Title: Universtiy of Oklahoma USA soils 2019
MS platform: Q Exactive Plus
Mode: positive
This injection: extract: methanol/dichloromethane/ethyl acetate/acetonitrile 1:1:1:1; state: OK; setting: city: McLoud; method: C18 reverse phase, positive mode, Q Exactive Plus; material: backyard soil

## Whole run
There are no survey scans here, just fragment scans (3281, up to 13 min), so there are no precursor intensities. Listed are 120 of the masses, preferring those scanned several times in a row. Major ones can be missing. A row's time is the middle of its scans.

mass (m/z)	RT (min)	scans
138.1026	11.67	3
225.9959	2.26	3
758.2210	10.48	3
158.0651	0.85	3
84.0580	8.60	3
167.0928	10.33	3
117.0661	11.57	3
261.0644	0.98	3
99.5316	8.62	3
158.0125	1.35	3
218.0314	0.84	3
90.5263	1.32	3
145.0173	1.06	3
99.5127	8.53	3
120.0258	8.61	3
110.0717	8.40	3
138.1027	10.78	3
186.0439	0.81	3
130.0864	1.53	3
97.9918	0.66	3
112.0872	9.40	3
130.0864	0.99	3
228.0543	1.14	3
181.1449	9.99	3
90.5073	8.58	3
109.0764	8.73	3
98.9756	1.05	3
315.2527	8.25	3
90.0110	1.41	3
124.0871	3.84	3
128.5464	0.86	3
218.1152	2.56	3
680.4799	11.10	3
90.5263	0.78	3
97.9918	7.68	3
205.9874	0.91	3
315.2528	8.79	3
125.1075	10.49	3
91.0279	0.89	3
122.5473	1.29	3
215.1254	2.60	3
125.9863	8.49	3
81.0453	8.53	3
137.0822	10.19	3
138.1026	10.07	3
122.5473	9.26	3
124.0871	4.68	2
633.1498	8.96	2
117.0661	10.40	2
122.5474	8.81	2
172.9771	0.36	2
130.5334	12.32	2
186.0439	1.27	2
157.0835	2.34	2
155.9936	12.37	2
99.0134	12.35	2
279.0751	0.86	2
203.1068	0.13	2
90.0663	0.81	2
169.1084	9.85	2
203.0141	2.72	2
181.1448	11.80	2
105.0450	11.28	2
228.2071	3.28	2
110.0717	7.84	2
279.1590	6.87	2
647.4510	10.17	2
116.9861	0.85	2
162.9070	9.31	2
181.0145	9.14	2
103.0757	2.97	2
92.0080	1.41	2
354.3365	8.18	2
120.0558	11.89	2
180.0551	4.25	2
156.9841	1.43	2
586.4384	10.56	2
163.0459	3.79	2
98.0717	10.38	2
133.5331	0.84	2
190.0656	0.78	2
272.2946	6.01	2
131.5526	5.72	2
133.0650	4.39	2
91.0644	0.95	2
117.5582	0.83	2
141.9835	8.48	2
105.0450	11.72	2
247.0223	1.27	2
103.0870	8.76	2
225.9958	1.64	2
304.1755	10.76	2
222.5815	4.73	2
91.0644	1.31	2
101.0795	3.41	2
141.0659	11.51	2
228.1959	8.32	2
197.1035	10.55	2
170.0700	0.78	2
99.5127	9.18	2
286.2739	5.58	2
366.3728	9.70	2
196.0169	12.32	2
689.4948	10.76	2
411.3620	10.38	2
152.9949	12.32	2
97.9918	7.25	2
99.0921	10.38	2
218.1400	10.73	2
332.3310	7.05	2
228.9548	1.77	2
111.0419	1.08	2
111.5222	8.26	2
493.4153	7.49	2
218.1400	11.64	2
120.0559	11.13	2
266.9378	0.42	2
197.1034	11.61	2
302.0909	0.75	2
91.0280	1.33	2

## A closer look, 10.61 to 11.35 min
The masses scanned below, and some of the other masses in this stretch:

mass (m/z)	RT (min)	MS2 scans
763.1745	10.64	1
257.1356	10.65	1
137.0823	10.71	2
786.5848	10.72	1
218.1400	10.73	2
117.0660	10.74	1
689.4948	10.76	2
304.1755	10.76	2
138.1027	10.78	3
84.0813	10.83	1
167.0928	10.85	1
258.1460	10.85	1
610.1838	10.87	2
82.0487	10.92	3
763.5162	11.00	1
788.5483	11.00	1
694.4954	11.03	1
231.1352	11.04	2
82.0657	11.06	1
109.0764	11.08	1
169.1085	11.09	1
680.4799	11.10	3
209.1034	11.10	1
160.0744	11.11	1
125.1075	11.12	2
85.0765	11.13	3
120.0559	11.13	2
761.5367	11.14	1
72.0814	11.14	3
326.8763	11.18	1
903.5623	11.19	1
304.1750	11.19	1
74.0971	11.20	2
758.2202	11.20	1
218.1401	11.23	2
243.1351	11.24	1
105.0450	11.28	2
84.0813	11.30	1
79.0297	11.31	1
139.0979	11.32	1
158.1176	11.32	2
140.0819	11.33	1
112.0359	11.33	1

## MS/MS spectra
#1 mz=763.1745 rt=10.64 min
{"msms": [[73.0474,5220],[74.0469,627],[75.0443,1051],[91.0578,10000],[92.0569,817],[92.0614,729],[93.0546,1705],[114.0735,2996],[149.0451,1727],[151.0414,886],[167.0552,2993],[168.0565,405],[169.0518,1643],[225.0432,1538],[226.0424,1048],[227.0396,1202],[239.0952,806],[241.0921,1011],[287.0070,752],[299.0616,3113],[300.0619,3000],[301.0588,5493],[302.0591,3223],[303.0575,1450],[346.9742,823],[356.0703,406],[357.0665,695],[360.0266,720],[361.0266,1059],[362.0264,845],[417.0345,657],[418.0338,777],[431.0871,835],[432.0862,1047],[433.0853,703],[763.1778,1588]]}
Small ions: 93.0546 C3H9O3+, 75.0443 C3H7O2+.

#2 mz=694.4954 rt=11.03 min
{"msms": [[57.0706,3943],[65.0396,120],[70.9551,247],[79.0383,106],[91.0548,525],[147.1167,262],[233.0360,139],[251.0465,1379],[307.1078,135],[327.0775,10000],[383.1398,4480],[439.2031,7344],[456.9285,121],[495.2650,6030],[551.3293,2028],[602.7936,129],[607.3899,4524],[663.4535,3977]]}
Mass differences fit CH5N to 663.4535. Small ions: 91.0548 C7H7+, 57.0706 C4H9+.

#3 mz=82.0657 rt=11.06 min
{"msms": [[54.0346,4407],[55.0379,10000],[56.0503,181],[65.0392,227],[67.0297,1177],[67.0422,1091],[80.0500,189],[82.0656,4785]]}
Likely formula C5H7N ([M+H]+, ion C5H8N+).

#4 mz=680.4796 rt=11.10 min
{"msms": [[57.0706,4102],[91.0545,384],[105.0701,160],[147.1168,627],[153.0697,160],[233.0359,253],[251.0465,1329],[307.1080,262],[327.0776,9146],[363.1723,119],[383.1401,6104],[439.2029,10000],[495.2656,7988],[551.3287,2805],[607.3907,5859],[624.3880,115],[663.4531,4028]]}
[M+NH4]+ of C42H63O4P, probably Tris(2,4-di-tert-butylphenyl)phosphate, CC(C)(C)c1ccc(OP(=O)(Oc2ccc(C(C)(C)C)cc2C(C)(C)C)Oc2ccc(C(C)(C)C)cc2C(C)(C)C)c(C(C)(C)C)c1. Likely class: Organic phosphoric acids and derivatives.
Chance of each structure for C42H63O4P [M+NH4]+: Tris(2,4-di-tert-butylphenyl)phosphate, CC(C)(C)c1ccc(OP(=O)(Oc2ccc(C(C)(C)C)cc2C(C)(C)C)Oc2ccc(C(C)(C)C)cc2C(C)(C)C)c(C(C)(C)C)c1: 0.71; other: 0.29
Annotated peaks: 57.0706: C4H9+ (*C(C)(C)C); 147.1168: C11H15+; 251.0465: C12H12O4P+; 327.0776: C18H16O4P+; 383.1401: C22H24O4P+; 439.2029: C26H32O4P+; 495.2656: C30H40O4P+; 551.3287: C34H48O4P+; 607.3907: C38H56O4P+ loss of C4H11N; 663.4531: C42H64O4P+ loss of NH3

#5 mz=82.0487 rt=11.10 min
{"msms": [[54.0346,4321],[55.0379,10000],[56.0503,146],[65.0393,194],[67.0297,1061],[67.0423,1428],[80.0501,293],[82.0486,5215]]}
Mass differences fit HCN to 55.0379.

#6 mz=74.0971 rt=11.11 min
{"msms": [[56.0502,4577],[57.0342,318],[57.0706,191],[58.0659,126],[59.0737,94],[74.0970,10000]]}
Ion formula probably C4H12N+.

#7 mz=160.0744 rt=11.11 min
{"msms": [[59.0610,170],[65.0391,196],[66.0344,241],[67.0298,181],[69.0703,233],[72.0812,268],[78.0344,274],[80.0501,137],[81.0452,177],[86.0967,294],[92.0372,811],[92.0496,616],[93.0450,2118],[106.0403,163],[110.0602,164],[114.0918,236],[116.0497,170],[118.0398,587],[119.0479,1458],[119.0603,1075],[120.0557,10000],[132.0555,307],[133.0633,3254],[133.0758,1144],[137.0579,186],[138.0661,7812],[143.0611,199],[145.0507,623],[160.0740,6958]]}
Mass differences fit HCN to 133.0633. Small ions: 119.0603 C7H7N2+, 118.0398 C6H4N3+, 93.0450 C5H5N2+, 92.0496 C6H6N+.

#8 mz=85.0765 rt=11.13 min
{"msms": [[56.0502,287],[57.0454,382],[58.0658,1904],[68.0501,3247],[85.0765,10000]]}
Likely formula C4H8N2 ([M+H]+, ion C4H9N2+).
Chance of each structure for C4H8N2 [M+H]+: 4-aminobutanenitrile, N#CCCCN: 0.06; 2-methylpropane-1,3-diimine, CC(C=N)C=N: 0.04; other: 0.90
Annotated peaks: 56.0502: C3H6N+ loss of CH3N; 57.0454: C2H5N2+ loss of C2H4; 58.0658: C3H8N+ loss of HCN; 68.0501: C4H6N+ loss of NH3; 85.0765: precursor

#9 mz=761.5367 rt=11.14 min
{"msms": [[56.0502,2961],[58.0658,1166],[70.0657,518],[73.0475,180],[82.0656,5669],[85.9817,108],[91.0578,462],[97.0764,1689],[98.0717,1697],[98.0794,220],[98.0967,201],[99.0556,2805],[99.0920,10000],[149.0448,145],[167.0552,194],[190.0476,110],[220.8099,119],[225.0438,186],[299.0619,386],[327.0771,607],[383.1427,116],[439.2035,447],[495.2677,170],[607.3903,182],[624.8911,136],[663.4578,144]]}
Small ions: 99.0920 C5H11N2+, 99.0556 C4H7N2O+, 97.0764 C5H9N2+, 82.0656 C5H8N+, 70.0657 C4H8N+, 58.0658 C3H8N+, 56.0502 C3H6N+.

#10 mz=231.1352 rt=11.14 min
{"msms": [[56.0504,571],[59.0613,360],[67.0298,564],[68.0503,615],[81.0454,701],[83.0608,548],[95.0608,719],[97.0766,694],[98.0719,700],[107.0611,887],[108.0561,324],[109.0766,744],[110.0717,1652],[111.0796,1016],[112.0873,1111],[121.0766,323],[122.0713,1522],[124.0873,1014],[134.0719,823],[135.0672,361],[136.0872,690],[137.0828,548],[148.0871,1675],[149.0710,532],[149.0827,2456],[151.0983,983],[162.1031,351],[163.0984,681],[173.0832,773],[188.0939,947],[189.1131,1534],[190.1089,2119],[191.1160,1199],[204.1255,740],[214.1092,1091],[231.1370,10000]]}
Ion formula probably C11H15N6+. Another ion of the same compound would help confirm this.
Annotated peaks: 56.0504: C3H6N+; 59.0613: C2H7N2+; 67.0298: C3H3N2+; 68.0503: C4H6N+; 81.0454: C4H5N2+; 83.0608: C4H7N2+; 95.0608: C5H7N2+; 97.0766: C5H9N2+; 98.0719: C4H8N3+; 107.0611: C6H7N2+; 108.0561: C5H6N3+; 109.0766: C6H9N2+; 110.0717: C5H8N3+; 112.0873: C5H10N3+; 121.0766: C7H9N2+; 122.0713: C6H8N3+; 124.0873: C6H10N3+; 134.0719: C7H8N3+ loss of C4H7N3; 135.0672: C6H7N4+ loss of C5H8N2; 136.0872: C7H10N3+ loss of C4H5N3; 137.0828: C6H9N4+ loss of C5H6N2; 148.0871: C8H10N3+ loss of C3H5N3; 149.0827: C7H9N4+ loss of C4H6N2; 151.0983: C7H11N4+ loss of C4H4N2; 162.1031: C9H12N3+ loss of C2H3N3; 163.0984: C8H11N4+ loss of C3H4N2; 173.0832: C9H9N4+ loss of C2H6N2; 188.0939: C9H10N5+ loss of C2H5N; 189.1131: C10H13N4+ loss of CH2N2; 190.1089: C9H12N5+ loss of C2H3N; 191.1160: C9H13N5+•; 204.1255: C10H14N5+ loss of HCN; 214.1092: C11H12N5+ loss of NH3; 231.1370: precursor

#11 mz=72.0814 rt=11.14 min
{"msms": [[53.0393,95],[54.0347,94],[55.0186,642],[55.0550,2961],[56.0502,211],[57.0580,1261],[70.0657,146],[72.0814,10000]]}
Likely formula C4H9N ([M+H]+, ion C4H10N+).
Chance of each structure: Pyrrolidine, C1CCNC1 as [M+H]+: 0.42; 1-amino-2-methylpropan-2-ol, CC(C)(O)CN as [M+H-H2O]+: 0.05; other: 0.53
Annotated peaks: 55.0550: C4H7+ loss of NH3; 56.0502: C3H6N+ loss of CH4; 72.0814: precursor

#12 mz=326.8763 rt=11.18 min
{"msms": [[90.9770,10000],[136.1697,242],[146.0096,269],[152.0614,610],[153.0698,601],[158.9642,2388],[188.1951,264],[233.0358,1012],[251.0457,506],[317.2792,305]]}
Probably not a sample metabolite as such: salt cluster ion, C2H4O4Cl2F3Na3K+.

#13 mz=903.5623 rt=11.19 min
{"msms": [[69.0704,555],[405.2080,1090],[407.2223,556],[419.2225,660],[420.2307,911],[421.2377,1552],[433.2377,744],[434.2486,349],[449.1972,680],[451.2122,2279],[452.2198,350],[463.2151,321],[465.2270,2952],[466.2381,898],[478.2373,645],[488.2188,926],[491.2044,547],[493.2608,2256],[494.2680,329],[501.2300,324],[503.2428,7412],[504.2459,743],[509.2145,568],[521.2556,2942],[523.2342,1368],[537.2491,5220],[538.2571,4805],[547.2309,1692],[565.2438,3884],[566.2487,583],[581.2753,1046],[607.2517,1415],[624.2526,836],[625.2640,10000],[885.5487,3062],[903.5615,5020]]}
Tentatively C=Cc1c(C)c2cc3nc(c4c5nc(cc6[nH]c(cc1[nH]2)c(C)c6CC)C(C)=C5C(=O)OC4(O)C(=O)OC)C(CCC(=O)OCC=C(C)CCCC(C)CCCC(C)CCCC(C)C)C3C or a related isomer (C55H74N4O7, [M+H]+).
Annotated peaks: 69.0704: C5H9+; 466.2381: C31H32NO3+; 488.2188: C28H30N3O5+; 523.2342: C31H31N4O4+; 537.2491: C32H33N4O4+; 547.2309: C30H33N3O7+•; 565.2438: C33H33N4O5+; 581.2753: C34H37N4O5+; 625.2640: C35H37N4O7+; 885.5487: C55H73N4O6+ loss of H2O; 903.5615: precursor

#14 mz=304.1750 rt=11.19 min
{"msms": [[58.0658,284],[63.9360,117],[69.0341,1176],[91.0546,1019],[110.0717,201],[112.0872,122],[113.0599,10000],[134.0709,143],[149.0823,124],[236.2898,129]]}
[M+NH4]+ of C14H22O6, probably C=C(C)C(=O)OCCOCCOCCOC(=O)C(=C)C. Likely class: Carboxylic acids and derivatives.
Chance of each structure for C14H22O6 [M+NH4]+: C=C(C)C(=O)OCCOCCOCCOC(=O)C(=C)C: 0.75; other: 0.25
Annotated peaks: 69.0341: C4H5O+ (*C(=O)C(=C)C); 91.0546: C7H7+; 113.0599: C6H9O2+ (*CCOC(=O)C(=C)C)

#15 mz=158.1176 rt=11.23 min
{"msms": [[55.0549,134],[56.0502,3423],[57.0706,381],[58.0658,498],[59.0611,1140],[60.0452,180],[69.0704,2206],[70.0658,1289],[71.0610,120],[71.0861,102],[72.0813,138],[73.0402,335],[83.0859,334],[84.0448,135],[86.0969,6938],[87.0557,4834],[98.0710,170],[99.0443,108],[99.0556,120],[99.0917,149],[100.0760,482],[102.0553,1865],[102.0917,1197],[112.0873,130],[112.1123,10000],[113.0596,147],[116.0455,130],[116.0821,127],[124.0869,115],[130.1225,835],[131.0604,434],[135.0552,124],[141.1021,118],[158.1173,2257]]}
Likely formula C8H15NO2 ([M+H]+, ion C8H16NO2+).
Chance of each structure for C8H15NO2 [M+H]+: 2-(ethenylamino)-4-methylpentanoic acid, C=CNC(CC(C)C)C(=O)O: 0.13; 2-methyl-4-(2-methylpropyl)-1,3-oxazolidin-5-one, CC(C)CC1NC(C)OC1=O: 0.04; other: 0.83
Annotated peaks: 56.0502: C3H6N+; 58.0658: C3H8N+; 69.0704: C5H9+ loss of C3H7NO2; 70.0658: C4H8N+ loss of C4H8O2; 86.0969: C5H12N+ loss of C3H4O2; 100.0760: C5H10NO+ loss of C3H6O; 102.0553: C4H8NO2+ loss of C4H8; 102.0917: C5H12NO+ loss of C3H4O; 112.1123: C7H14N+ loss of CH2O2; 130.1225: C7H16NO+ loss of CO; 158.1173: precursor

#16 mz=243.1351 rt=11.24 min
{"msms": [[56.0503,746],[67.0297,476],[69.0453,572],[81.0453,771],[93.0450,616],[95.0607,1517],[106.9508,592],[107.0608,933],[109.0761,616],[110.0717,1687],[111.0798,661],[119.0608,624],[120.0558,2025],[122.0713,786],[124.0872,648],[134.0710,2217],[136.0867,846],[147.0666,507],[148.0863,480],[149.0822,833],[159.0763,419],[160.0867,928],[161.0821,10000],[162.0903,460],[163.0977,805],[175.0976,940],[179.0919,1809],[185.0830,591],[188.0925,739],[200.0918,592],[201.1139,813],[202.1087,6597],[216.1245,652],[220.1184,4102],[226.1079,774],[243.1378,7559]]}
Small ions: 160.0867 C9H10N3+, 136.0867 C7H10N3+, 134.0710 C7H8N3+, 122.0713 C6H8N3+, 109.0761 C6H9N2+, 107.0608 C6H7N2+, 95.0607 C5H7N2+, 93.0450 C5H5N2+, 81.0453 C4H5N2+, 69.0453 C3H5N2+, 56.0503 C3H6N+.

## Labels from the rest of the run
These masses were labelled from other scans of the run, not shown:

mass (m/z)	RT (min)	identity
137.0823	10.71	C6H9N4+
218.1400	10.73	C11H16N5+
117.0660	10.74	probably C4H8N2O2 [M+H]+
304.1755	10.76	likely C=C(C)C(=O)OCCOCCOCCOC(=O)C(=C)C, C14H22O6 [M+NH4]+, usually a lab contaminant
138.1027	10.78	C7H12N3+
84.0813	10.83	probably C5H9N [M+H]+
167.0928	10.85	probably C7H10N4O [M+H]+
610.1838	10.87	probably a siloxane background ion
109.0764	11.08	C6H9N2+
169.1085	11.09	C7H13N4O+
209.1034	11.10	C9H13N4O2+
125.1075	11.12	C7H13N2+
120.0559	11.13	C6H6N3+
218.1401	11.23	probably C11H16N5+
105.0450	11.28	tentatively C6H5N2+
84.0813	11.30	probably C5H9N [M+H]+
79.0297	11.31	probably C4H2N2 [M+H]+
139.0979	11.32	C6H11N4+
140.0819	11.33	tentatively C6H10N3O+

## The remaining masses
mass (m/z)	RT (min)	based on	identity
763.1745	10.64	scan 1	unassigned
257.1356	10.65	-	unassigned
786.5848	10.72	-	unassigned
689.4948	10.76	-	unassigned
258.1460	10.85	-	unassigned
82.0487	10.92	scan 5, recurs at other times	unassigned (perhaps background, or a peak's tail)
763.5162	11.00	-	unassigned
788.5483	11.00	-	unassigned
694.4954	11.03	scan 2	unassigned
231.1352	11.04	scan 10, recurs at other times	tentatively C11H15N6+ (perhaps background, or a peak's tail)
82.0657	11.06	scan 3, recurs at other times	probably C5H7N [M+H]+ (perhaps background, or a peak's tail)
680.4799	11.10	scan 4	likely Tris(2,4-di-tert-butylphenyl)phosphate, C42H63O4P [M+NH4]+, usually a lab contaminant
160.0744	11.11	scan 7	unassigned
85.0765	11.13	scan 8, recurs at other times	probably C4H8N2 [M+H]+ (perhaps background, or a peak's tail)
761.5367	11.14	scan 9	unassigned
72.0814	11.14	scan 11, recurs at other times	probably C4H9N [M+H]+ (perhaps background, or a peak's tail)
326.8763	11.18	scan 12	probably a salt cluster ion
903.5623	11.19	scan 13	tentatively C=Cc1c(C)c2cc3nc(c4c5nc(cc6[nH]c(cc1[nH]2)c(C)c6CC)C(C)=C5C(=O)OC4(O)C(=O)OC)C(CCC(=O)OCC=C(C)CCCC(C)CCCC(C)CCCC(C)C)C3C or an isomer, C55H74N4O7 [M+H]+
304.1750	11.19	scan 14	likely C=C(C)C(=O)OCCOCCOCCOC(=O)C(=C)C, C14H22O6 [M+NH4]+, usually a lab contaminant
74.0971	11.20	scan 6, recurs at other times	tentatively C4H12N+ (perhaps background, or a peak's tail)
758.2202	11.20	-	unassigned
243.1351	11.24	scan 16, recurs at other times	unassigned (perhaps background, or a peak's tail)
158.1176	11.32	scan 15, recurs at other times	probably C8H15NO2 [M+H]+ (perhaps background, or a peak's tail)
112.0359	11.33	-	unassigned